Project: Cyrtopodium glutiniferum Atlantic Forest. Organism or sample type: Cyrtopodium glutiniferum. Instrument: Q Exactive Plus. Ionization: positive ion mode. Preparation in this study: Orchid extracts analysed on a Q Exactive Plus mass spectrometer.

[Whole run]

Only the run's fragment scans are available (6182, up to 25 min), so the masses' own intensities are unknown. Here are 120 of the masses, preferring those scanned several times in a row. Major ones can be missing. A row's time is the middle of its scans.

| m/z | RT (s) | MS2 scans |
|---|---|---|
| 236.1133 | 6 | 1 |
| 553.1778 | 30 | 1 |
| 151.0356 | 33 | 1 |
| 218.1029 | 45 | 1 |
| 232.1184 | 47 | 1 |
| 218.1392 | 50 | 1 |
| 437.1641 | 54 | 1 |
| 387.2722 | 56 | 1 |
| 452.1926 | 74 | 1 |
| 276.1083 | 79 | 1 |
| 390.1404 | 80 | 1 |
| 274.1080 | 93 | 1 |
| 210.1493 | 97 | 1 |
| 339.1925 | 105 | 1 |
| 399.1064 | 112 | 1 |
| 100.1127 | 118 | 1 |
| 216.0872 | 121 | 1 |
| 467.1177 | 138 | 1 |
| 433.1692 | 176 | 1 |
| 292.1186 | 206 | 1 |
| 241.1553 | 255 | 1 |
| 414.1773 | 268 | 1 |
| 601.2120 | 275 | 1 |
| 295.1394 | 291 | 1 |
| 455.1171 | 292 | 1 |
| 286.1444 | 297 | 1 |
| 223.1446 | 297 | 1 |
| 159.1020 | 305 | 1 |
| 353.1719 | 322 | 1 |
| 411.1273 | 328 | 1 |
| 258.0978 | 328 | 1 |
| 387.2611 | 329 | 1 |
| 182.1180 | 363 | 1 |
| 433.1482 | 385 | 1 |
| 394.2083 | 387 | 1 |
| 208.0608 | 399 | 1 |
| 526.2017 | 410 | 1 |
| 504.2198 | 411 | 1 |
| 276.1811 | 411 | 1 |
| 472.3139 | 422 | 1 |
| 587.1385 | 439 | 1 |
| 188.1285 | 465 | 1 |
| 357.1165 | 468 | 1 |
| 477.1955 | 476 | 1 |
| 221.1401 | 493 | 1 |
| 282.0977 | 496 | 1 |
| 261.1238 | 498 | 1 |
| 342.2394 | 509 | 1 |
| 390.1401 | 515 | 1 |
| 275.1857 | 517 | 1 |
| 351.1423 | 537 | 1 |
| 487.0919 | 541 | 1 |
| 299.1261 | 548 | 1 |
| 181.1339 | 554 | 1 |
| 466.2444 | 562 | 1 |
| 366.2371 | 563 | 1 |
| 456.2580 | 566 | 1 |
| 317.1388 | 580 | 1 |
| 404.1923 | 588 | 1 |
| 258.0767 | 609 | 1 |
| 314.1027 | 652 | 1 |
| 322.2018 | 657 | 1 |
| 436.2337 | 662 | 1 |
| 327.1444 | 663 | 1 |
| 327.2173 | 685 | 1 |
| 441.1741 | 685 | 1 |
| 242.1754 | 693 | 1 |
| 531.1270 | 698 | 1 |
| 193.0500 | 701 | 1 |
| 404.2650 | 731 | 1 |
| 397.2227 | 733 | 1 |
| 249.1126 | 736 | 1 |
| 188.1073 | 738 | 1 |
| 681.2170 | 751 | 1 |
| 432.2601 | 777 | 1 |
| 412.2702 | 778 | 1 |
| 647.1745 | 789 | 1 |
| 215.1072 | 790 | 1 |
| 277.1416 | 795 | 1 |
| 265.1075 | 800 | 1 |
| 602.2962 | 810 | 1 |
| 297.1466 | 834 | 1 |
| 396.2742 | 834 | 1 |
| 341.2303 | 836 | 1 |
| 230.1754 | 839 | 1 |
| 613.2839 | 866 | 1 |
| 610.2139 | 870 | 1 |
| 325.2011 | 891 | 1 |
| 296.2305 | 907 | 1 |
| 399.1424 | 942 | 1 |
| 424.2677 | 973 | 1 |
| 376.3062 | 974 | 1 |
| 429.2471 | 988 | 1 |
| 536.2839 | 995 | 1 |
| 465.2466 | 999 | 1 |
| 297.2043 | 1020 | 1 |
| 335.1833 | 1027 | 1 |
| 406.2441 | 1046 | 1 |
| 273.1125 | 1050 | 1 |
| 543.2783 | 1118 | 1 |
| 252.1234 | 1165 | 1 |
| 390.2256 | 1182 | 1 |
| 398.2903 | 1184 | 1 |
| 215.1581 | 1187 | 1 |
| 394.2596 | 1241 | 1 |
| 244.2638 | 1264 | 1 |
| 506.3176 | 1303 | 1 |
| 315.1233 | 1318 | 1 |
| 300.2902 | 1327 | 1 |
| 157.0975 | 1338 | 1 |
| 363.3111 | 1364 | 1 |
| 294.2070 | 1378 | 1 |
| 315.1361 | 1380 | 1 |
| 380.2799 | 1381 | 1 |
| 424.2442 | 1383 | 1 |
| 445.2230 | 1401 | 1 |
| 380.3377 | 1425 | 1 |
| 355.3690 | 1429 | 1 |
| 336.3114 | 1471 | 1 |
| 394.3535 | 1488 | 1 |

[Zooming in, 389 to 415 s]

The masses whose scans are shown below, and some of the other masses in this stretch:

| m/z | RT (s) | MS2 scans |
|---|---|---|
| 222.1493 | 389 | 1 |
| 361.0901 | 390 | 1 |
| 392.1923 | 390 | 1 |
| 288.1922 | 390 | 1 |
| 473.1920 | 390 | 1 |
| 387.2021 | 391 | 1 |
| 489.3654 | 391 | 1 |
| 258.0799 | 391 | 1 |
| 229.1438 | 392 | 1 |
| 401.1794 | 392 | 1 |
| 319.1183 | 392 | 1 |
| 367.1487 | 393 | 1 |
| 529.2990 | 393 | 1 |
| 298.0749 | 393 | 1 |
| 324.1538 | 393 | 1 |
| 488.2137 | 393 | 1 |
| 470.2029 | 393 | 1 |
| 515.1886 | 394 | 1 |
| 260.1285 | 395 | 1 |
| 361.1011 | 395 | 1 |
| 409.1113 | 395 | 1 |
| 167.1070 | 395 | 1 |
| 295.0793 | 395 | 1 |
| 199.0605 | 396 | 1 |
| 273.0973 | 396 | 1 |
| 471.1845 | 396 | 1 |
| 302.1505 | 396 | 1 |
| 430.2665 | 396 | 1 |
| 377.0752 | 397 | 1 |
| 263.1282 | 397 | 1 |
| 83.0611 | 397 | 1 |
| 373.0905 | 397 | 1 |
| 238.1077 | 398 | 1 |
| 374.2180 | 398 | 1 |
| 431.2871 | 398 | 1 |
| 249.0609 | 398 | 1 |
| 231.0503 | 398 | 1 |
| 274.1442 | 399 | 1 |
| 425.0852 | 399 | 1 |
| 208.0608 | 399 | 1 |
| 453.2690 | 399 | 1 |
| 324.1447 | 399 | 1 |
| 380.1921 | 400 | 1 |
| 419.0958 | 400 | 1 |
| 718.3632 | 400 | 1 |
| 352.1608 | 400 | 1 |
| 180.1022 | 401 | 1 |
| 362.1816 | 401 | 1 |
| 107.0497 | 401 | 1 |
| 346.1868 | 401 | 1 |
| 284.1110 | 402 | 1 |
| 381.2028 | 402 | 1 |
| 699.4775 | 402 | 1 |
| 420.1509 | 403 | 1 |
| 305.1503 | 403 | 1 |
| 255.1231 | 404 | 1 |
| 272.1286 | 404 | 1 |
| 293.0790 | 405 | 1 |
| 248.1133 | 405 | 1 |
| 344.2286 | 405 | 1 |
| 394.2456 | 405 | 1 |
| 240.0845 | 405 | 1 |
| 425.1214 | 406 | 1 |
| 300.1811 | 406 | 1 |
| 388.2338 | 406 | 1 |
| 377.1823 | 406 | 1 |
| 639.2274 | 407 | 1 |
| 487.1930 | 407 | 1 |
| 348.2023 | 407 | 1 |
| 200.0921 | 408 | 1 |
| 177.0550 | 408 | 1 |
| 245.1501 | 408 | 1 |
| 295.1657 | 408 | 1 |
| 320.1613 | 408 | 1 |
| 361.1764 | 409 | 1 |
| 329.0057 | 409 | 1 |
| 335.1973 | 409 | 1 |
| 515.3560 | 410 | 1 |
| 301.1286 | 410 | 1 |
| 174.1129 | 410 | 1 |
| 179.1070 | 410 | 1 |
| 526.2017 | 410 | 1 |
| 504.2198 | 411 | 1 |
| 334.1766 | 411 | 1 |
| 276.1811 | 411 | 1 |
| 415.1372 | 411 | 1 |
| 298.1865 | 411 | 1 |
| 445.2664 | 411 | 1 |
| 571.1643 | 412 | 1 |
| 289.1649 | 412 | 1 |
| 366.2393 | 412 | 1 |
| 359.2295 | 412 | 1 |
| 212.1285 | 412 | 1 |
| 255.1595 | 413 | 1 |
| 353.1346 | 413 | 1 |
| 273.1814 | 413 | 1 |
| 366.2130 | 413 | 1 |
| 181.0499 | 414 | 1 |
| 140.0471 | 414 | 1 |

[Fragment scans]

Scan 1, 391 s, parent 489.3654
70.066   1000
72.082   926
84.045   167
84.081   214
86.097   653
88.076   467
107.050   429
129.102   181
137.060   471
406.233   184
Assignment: Ion formula probably C24H49N4O6+. Confidence 0.51.
Peaks: 70.066: C4H8N+; 72.082: C4H10N+; 84.045: C4H6NO+; 84.081: C5H10N+; 86.097: C5H12N+; 88.076: C4H10NO+; 107.050: C7H7O+; 129.102: C6H13N2O+; 137.060: C8H9O2+

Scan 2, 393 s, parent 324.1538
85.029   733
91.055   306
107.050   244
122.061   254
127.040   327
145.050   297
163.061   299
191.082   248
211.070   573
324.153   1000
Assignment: Low-mass fragments fit 127.040 C6H7O3+, 122.061 C7H8NO+, 107.050 C7H7O+, 91.055 C7H7+, 85.029 C4H5O2+. Commonly read as 91.055 (benzyl or tropylium), though other structures fit. No formula scored well. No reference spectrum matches.

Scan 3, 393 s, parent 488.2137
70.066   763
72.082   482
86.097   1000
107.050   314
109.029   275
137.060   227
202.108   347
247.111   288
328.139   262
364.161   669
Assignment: Likely formula C22H33NO11 ([M+H]+, ion C22H34NO11+). Confidence 0.88.
Peaks: 70.066: C4H8N+; 72.082: C4H10N+; 86.097: C5H12N+; 107.050: C7H7O+; 109.029: C6H5O2+; 137.060: C8H9O2+; 202.108: C9H16NO4+

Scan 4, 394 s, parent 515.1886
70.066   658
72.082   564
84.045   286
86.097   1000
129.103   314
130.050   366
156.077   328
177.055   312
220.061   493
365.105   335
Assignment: Low-mass fragments fit 156.077 C6H10N3O2+, 129.103 C6H13N2O+, 86.097 C5H12N+, 84.045 C4H6NO+, 72.082 C4H10N+, 70.066 C4H8N+. Commonly read as 86.097 (leucine or isoleucine immonium), 84.045 (glutamate or glutamine fragment), 70.066 (proline immonium), though other structures fit. No formula scored well. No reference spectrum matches.

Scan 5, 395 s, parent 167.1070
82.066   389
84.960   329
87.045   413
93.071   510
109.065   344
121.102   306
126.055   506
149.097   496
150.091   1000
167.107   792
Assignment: The ion is C10H15O2+.

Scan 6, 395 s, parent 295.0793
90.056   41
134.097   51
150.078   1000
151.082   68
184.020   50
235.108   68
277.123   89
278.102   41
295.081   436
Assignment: The ion is C12H16NaO7+. Another ion of the same compound would help confirm this. Some main peaks are unassigned, so the spectrum may be mixed.

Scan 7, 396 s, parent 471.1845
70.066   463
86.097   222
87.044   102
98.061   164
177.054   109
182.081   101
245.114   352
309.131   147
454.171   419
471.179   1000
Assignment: Low-mass fragments fit 98.061 C5H8NO+, 87.044 C4H7O2+, 86.097 C5H12N+, 70.066 C4H8N+. Commonly read as 86.097 (leucine or isoleucine immonium), 70.066 (proline immonium), though other structures fit. No formula scored well. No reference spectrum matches.

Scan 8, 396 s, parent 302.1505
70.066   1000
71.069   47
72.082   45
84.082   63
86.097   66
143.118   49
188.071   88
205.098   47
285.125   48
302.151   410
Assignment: [M+H]+ of C16H19N3O3; a weak lead is prolyltryptophan, O=C(O)C(Cc1c[nH]c2ccccc12)NC(=O)C1CCCN1 or something close to it. Confidence 0.52. Likely class: Carboxylic acids and derivatives.
Peaks: 70.066: C4H8N+; 72.082: C4H10N+; 84.082: C5H10N+; 86.097: C5H12N+; 143.118: C7H15N2O+; 188.071: C11H10NO2+; 205.098: C11H13N2O2+ (C5H7NO lost); 285.125: C16H17N2O3+ (NH3 lost); 302.151: C16H20N3O3+ (precursor)
Ranked candidates for C16H19N3O3 [M+H]+: prolyltryptophan, O=C(O)C(Cc1c[nH]c2ccccc12)NC(=O)C1CCCN1 (0.29); not listed (0.71)

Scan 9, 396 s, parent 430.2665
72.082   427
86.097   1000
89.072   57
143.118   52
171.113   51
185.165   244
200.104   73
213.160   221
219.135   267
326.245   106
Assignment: Low-mass fragments fit 171.113 C8H15N2O2+, 143.118 C7H15N2O+, 89.072 C3H9N2O+, 86.097 C5H12N+, 72.082 C4H10N+. Commonly read as 86.097 (leucine or isoleucine immonium), though other structures fit. Candidate ion formulas, none certain: C19H36N5O6+, score 0.30. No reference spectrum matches.

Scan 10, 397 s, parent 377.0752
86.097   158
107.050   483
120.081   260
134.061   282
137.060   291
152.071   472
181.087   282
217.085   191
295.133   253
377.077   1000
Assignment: Low-mass fragments fit 152.071 C8H10NO2+, 120.081 C8H10N+, 107.050 C7H7O+, 86.097 C5H12N+. Commonly read as 120.081 (phenylalanine immonium), 86.097 (leucine or isoleucine immonium), though other structures fit. Candidate ion formulas, none certain: C13H18N2O9P+, score 0.48. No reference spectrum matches.

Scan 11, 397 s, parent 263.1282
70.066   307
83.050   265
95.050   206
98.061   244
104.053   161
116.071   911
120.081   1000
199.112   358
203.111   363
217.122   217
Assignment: Neutral losses: CH2O2 + H2O to 199.112. Low-mass fragments fit 120.081 C8H10N+, 116.071 C5H10NO2+, 98.061 C5H8NO+, 95.050 C6H7O+, 83.050 C5H7O+, 70.066 C4H8N+. Commonly read as 120.081 (phenylalanine immonium), 70.066 (proline immonium), though other structures fit. No formula scored well. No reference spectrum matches.

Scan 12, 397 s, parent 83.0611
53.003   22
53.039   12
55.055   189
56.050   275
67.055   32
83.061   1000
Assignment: Ion formula probably C4H7N2+. Confidence 0.83.
Peaks: 56.050: C3H6N+ (HCN lost); 83.061: C4H7N2+ (precursor)
Ranked candidates for C4H6N2 [M+H]+: Fomepizole, Cc1cn[nH]c1 (0.09); 4-methylimidazole, Cc1cnc[nH]1 (0.07); 1-Methylimidazole, Cn1ccnc1 (0.05); 2-Methylimidazole, Cc1ncc[nH]1 (0.04); not listed (0.75)

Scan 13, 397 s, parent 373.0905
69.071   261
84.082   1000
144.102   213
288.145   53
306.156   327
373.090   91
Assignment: Low-mass fragments fit 144.102 C7H14NO2+, 84.082 C5H10N+, 69.071 C5H9+. Commonly read as 84.082 (lysine or pipecolate immonium), though other structures fit. No formula scored well. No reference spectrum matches.

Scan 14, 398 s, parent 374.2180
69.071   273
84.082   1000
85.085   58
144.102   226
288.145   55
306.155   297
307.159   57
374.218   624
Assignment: Ion formula probably C18H32NO7+. Confidence 0.66.
Peaks: 69.071: C5H9+; 84.082: C5H10N+; 144.102: C7H14NO2+; 288.145: C13H22NO6+ (C5H10O lost); 306.155: C13H24NO7+ (C5H8 lost); 374.218: C18H32NO7+ (precursor)

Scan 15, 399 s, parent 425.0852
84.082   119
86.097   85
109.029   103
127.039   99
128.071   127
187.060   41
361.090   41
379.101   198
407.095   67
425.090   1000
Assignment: Low-mass fragments fit 128.071 C6H10NO2+, 127.039 C6H7O3+, 109.029 C6H5O2+, 86.097 C5H12N+, 84.082 C5H10N+. Commonly read as 86.097 (leucine or isoleucine immonium), 84.082 (lysine or pipecolate immonium), though other structures fit. No formula scored well. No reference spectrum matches.

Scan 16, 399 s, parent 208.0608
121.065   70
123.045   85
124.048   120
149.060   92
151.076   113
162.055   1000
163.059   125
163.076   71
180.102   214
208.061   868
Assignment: Likely formula C10H9NO4 ([M+H]+, ion C10H10NO4+). Confidence 0.79.
Peaks: 121.065: C8H9O+ (C2HNO3 lost); 123.045: C7H7O2+ (C3H3NO2 lost); 149.060: C9H9O2+ (CHNO2 lost); 162.055: C9H8NO2+ (CH2O2 lost); 208.061: C10H10NO4+ (precursor)

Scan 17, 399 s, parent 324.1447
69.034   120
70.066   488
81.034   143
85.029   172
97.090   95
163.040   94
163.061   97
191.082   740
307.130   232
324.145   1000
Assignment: Low-mass fragments fit 163.061 C6H11O5+, 85.029 C4H5O2+, 81.034 C5H5O+, 70.066 C4H8N+, 69.034 C4H5O+. Commonly read as 70.066 (proline immonium), though other structures fit. No formula scored well. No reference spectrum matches.

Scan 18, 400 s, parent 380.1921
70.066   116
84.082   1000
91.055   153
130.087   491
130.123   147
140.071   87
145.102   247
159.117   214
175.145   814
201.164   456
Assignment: Ion formula probably C16H30NO9+. Another ion of the same compound would help confirm this. Confidence 0.82.
Peaks: 70.066: C4H8N+; 84.082: C5H10N+; 91.055: C7H7+; 130.087: C6H12NO2+; 130.123: C7H16NO+; 140.071: C7H10NO2+; 145.102: C11H13+; 159.117: C12H15+; 201.164: C15H21+

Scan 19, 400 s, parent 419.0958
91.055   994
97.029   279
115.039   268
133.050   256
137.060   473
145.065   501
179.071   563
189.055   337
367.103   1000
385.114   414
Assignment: Low-mass fragments fit 133.050 C5H9O4+, 115.039 C5H7O3+, 97.029 C5H5O2+, 91.055 C7H7+. Commonly read as 91.055 (benzyl or tropylium), though other structures fit. No formula scored well. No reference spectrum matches.

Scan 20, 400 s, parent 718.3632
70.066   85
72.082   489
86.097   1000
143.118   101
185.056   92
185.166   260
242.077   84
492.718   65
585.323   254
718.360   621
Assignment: Low-mass fragments fit 143.118 C7H15N2O+, 86.097 C5H12N+, 70.066 C4H8N+. Commonly read as 86.097 (leucine or isoleucine immonium), though other structures fit. No formula scored well. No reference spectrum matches.

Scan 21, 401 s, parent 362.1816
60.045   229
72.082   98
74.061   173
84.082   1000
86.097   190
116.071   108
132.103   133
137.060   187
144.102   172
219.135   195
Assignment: Ion formula probably C16H28NO8+. Confidence 0.87.
Peaks: 60.045: C2H6NO+; 72.082: C4H10N+; 74.061: C3H8NO+; 84.082: C5H10N+; 86.097: C5H12N+; 116.071: C5H10NO2+; 132.103: C6H14NO2+; 137.060: C8H9O2+; 144.102: C7H14NO2+

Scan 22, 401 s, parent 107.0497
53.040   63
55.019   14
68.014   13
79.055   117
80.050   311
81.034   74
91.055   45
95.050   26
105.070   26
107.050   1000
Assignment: The ion is C7H7O+.

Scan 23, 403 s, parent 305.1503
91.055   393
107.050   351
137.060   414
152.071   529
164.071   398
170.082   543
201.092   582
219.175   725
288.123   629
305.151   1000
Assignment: Ion formula probably C16H21N2O4+. Confidence 0.87.
Peaks: 91.055: C7H7+; 107.050: C7H7O+; 137.060: C8H9O2+; 152.071: C8H10NO2+; 164.071: C9H10NO2+; 170.082: C8H12NO3+; 201.092: C13H13O2+; 305.151: C16H21N2O4+ (precursor)

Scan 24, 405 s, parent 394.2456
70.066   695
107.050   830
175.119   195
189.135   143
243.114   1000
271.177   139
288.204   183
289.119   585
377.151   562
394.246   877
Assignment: Low-mass fragments fit 107.050 C7H7O+, 70.066 C4H8N+. Commonly read as 70.066 (proline immonium), though other structures fit. No formula scored well. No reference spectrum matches.

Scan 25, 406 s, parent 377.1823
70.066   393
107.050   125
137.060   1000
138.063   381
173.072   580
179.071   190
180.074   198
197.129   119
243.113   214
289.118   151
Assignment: Ion formula probably C18H25N4O5+. Confidence 0.58.
Peaks: 70.066: C4H8N+; 107.050: C7H7O+; 137.060: C8H9O2+; 173.072: C10H9N2O+; 179.071: C10H11O3+; 197.129: C10H17N2O2+; 243.113: C14H15N2O2+

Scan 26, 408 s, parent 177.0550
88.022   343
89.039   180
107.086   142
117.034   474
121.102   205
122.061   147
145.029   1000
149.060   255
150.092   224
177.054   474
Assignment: Likely formula C10H8O3 ([M+H]+, ion C10H9O3+). Confidence 0.78.
Peaks: 89.039: C7H5+ (C3H4O3 lost); 117.034: C8H5O+ (C2H4O2 lost); 145.029: C9H5O2+ (CH4O lost); 149.060: C9H9O2+ (CO lost); 177.054: C10H9O3+ (precursor)

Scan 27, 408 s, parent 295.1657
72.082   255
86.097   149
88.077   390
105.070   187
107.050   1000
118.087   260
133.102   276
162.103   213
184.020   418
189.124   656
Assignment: Likely formula C15H22N2O4 ([M+H]+, ion C15H23N2O4+). Confidence 0.80.
Peaks: 72.082: C4H10N+; 86.097: C5H12N+; 88.077: C4H10NO+; 105.070: C8H9+; 107.050: C7H7O+; 118.087: C5H12NO2+; 133.102: C10H13+; 189.124: C8H17N2O3+

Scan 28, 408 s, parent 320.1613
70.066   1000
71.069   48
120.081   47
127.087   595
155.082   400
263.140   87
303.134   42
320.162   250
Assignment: Likely Gly-Pro-Phe, NCC(=O)N1CCCC1C(=O)NC(Cc1ccccc1)C(=O)O or a close isomer (C16H21N3O4, [M+H]+). Confidence 0.78. Likely class: Polypeptides.
Peaks: 70.066: C4H8N+; 120.081: C8H10N+; 127.087: C6H11N2O+; 155.082: C7H11N2O2+; 263.140: C14H19N2O3+ (C2H3NO lost); 320.162: C16H22N3O4+ (precursor)

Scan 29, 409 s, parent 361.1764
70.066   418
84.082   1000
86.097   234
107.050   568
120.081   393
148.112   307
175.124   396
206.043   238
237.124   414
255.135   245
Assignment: Candidate ion formulas, none certain: C19H25N2O5+, score 0.57. If right, neutral C19H24N2O5, [M+H]+. If C19H25N2O5+: fragments: 255.135 C12H19N2O4+, 237.124 C12H17N2O3+, 175.124 C11H15N2+, 148.112 C10H14N+, 120.081 C8H10N+, 107.050 C7H7O+, 86.097 C5H12N+, 84.082 C5H10N+, 70.066 C4H8N+. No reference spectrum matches.

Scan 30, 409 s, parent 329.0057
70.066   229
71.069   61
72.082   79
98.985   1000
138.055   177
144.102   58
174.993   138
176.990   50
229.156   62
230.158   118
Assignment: Low-mass fragments fit 72.082 C4H10N+, 70.066 C4H8N+. Commonly read as 70.066 (proline immonium), though other structures fit. No formula scored well. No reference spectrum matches.

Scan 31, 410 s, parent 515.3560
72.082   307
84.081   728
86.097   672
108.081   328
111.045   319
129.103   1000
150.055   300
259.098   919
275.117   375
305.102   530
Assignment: Likely formula C24H46N6O6 ([M+H]+, ion C24H47N6O6+). Confidence 0.85.
Peaks: 72.082: C4H10N+; 84.081: C5H10N+; 86.097: C5H12N+; 108.081: C7H10N+; 111.045: C6H7O2+; 129.103: C6H13N2O+; 150.055: C8H8NO2+; 259.098: C15H15O4+

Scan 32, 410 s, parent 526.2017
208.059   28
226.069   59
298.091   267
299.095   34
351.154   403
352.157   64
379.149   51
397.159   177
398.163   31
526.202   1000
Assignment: Ion formula probably C21H33N3NaO11+. Confidence 0.53.
Peaks: 208.059: C8H11NNaO4+; 351.154: C15H24N2NaO6+; 379.149: C16H24N2NaO7+; 397.159: C16H26N2NaO8+; 526.202: C21H33N3NaO11+ (precursor)

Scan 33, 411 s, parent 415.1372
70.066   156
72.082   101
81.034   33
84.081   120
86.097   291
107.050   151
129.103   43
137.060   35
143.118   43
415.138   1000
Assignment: Low-mass fragments fit 143.118 C7H15N2O+, 129.103 C6H13N2O+, 107.050 C7H7O+, 86.097 C5H12N+, 84.081 C5H10N+, 81.034 C5H5O+, 72.082 C4H10N+. Commonly read as 86.097 (leucine or isoleucine immonium), 84.081 (lysine or pipecolate immonium), though other structures fit. No formula scored well. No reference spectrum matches.

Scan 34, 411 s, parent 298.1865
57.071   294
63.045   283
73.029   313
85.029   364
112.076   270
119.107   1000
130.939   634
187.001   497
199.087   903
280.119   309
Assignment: Low-mass fragments fit 119.107 C6H15O2+, 85.029 C4H5O2+, 73.029 C3H5O2+, 63.045 C2H7O2+, 57.071 C4H9+. No formula scored well. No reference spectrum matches.

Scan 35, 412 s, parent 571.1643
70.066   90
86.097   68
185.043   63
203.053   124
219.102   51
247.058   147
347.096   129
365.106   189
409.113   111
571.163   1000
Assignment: Neutral losses: C6H10O5 to 409.113, C12H20O10 to 247.058. Low-mass fragments fit 86.097 C5H12N+, 70.066 C4H8N+. Commonly read as 86.097 (leucine or isoleucine immonium), 70.066 (proline immonium), though other structures fit. Candidate ion formulas, none certain: C21H35N2O12S2+, score 0.12. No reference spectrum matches.

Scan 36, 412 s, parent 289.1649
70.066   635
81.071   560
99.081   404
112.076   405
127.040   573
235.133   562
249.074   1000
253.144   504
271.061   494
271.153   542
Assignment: Neutral losses: 2 H2O to 253.144, 3 H2O to 235.133. Low-mass fragments fit 127.040 C6H7O3+, 112.076 C6H10NO+, 99.081 C6H11O+, 81.071 C6H9+, 70.066 C4H8N+. Commonly read as 70.066 (proline immonium), though other structures fit. No formula scored well. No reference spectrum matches.

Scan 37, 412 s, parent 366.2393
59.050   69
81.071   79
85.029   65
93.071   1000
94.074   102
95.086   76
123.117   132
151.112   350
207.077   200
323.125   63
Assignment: Candidate ion formulas, none certain: C19H32N3O4+, score 0.65. If right, neutral C19H31N3O4, [M+H]+. If C19H32N3O4+: peaks explained: 207.077 C10H11N2O3+, 151.112 C10H15O+, 123.117 C9H15+, 95.086 C7H11+, 93.071 C7H9+, 85.029 C4H5O2+, 81.071 C6H9+, 59.050 C3H7O+. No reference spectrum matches.

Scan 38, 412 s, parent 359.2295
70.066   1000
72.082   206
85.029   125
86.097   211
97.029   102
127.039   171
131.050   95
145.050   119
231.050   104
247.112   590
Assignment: Likely formula C16H30N4O5 ([M+H]+, ion C16H31N4O5+). This scan alone may not settle the call. Confidence 0.88.
Peaks: 70.066: C4H8N+; 72.082: C4H10N+; 85.029: C4H5O2+; 86.097: C5H12N+; 97.029: C5H5O2+; 127.039: C6H7O3+; 131.050: C9H7O+; 145.050: C6H9O4+
Ranked candidates for C16H30N4O5 [M+H]+: Gln-Val-Leu, CC(C)CC(NC(=O)C(NC(=O)C(N)CCC(N)=O)C(C)C)C(=O)O (0.27); Gln-Val-Ile, CCC(C)C(NC(=O)C(NC(=O)C(N)CCC(N)=O)C(C)C)C(=O)O (0.10); not listed (0.63)

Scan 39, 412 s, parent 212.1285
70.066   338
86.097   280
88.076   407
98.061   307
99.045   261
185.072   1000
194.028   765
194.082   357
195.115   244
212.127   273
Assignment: Ion formula probably C11H18NO3+. Confidence 0.82.
Peaks: 70.066: C4H8N+; 86.097: C5H12N+; 88.076: C4H10NO+; 98.061: C5H8NO+; 99.045: C5H7O2+; 212.127: C11H18NO3+ (precursor)

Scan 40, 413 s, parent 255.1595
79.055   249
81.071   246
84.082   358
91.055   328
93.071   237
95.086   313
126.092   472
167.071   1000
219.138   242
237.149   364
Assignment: Neutral losses: H2O to 237.149, 2 H2O to 219.138. Low-mass fragments fit 95.086 C7H11+, 93.071 C7H9+, 91.055 C7H7+, 84.082 C5H10N+, 81.071 C6H9+, 79.055 C6H7+. Commonly read as 91.055 (benzyl or tropylium), 84.082 (lysine or pipecolate immonium), though other structures fit. No formula scored well. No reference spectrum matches.

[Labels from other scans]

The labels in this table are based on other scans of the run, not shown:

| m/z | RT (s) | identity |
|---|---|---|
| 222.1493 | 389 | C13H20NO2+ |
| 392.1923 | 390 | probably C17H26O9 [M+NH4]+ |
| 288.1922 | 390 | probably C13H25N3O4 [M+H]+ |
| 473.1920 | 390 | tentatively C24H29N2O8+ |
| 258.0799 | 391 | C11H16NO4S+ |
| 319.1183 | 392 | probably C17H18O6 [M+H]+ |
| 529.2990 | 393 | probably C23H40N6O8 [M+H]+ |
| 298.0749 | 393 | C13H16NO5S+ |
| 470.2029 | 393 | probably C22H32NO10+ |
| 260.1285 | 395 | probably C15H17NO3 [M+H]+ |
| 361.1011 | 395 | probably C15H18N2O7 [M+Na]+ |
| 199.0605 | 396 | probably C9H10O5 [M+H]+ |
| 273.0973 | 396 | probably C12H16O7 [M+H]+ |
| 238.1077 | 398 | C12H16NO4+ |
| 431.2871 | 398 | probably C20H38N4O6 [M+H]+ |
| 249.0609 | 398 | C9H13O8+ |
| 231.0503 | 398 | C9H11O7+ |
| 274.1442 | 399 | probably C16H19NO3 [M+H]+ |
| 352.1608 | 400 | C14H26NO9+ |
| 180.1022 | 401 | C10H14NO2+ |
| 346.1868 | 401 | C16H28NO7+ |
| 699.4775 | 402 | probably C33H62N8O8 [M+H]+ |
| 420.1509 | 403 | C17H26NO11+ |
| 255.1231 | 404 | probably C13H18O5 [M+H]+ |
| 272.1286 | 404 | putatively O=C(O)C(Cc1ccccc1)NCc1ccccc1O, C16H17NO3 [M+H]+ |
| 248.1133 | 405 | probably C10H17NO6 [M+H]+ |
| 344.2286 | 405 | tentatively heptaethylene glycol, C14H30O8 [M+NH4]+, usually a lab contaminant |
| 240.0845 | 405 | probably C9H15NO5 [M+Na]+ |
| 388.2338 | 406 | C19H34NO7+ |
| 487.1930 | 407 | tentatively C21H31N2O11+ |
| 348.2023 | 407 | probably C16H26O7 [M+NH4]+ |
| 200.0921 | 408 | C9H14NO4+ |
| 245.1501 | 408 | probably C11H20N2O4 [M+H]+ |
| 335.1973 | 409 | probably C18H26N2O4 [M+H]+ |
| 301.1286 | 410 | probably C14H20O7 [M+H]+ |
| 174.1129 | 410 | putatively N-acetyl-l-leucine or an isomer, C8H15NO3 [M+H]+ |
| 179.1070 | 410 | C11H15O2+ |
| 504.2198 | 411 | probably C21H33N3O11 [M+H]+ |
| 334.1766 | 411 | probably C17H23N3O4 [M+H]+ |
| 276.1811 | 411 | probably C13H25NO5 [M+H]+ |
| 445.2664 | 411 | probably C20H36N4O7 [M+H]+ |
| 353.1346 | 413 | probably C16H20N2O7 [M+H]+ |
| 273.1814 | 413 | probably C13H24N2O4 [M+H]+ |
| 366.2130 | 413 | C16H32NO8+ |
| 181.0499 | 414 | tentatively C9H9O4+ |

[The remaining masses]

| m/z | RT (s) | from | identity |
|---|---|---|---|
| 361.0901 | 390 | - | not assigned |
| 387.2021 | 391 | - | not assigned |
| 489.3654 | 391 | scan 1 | tentatively C24H49N4O6+ |
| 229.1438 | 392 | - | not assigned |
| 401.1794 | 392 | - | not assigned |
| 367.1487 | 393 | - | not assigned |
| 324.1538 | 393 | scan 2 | not assigned |
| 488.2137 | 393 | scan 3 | probably C22H33NO11 [M+H]+ |
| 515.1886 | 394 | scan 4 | not assigned |
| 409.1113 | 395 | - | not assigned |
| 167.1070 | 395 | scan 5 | probably C10H15O2+ |
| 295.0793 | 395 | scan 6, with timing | probably [M+Na]+ of the molecule that gives 273.0973 (C12H16O7) |
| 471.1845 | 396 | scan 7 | not assigned |
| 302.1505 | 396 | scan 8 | tentatively prolyltryptophan or an isomer, C16H19N3O3 [M+H]+ |
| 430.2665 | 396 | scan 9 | not assigned |
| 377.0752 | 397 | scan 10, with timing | probably [M+K]+ of the molecule that gives 361.1011 (C15H18N2O7) |
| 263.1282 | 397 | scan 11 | not assigned |
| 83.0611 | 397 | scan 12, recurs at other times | tentatively C4H7N2+ (perhaps background, or a peak's tail) |
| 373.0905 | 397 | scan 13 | not assigned |
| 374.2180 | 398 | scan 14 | tentatively C18H32NO7+ |
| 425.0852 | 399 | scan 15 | not assigned |
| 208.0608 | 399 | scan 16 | probably C10H9NO4 [M+H]+ |
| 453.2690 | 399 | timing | probably [M+Na]+ of the molecule that gives 431.2871 (C20H38N4O6) |
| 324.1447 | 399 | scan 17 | not assigned |
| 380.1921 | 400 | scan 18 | tentatively C16H30NO9+ |
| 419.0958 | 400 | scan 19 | not assigned |
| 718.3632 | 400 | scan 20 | not assigned |
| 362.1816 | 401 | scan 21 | tentatively C16H28NO8+ |
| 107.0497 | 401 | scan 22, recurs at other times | probably C7H7O+ (perhaps background, or a peak's tail) |
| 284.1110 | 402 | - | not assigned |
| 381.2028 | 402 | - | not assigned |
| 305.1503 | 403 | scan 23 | tentatively C16H21N2O4+ |
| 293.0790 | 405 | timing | probably [M+K]+ of the molecule that gives 255.1231 (C13H18O5) |
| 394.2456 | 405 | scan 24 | not assigned |
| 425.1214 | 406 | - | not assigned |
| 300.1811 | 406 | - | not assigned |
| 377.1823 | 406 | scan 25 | tentatively C18H25N4O5+ |
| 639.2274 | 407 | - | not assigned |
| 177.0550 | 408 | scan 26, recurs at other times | probably C10H8O3 [M+H]+ (perhaps background, or a peak's tail) |
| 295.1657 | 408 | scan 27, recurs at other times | probably C15H22N2O4 [M+H]+ (perhaps background, or a peak's tail) |
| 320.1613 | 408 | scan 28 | likely Gly-Pro-Phe or an isomer, C16H21N3O4 [M+H]+ |
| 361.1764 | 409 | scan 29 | not assigned |
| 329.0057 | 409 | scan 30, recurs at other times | not assigned (perhaps background, or a peak's tail) |
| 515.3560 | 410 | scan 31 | probably C24H46N6O6 [M+H]+ |
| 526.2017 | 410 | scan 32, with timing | probably [M+Na]+ of the molecule that gives 504.2198 (C21H33N3O11) |
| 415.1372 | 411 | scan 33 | not assigned |
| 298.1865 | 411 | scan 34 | not assigned |
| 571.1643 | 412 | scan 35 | not assigned |
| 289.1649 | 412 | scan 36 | not assigned |
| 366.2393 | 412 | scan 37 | not assigned |
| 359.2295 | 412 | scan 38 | probably C16H30N4O5 [M+H]+ |
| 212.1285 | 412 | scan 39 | tentatively C11H18NO3+ |
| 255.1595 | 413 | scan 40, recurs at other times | not assigned (perhaps background, or a peak's tail) |
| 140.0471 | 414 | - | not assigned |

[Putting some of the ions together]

- At 395 s, 2 masses probably come from one molecule, C15H18N2O7: 361.1011 [M+Na]+ and 377.0752 [M+K]+.
- At 396 s, 2 masses probably come from one molecule, C12H16O7: 273.0973 [M+H]+ and 295.0793 [M+Na]+.
- At 398 s, 2 masses probably come from one molecule, C20H38N4O6: 431.2871 [M+H]+ and 453.2690 [M+Na]+.
- At 404 s, 2 masses probably come from one molecule, C13H18O5: 255.1231 [M+H]+ and 293.0790 [M+K]+.
- At 411 s, 2 masses probably come from one molecule, C21H33N3O11: 504.2198 [M+H]+ and 526.2017 [M+Na]+.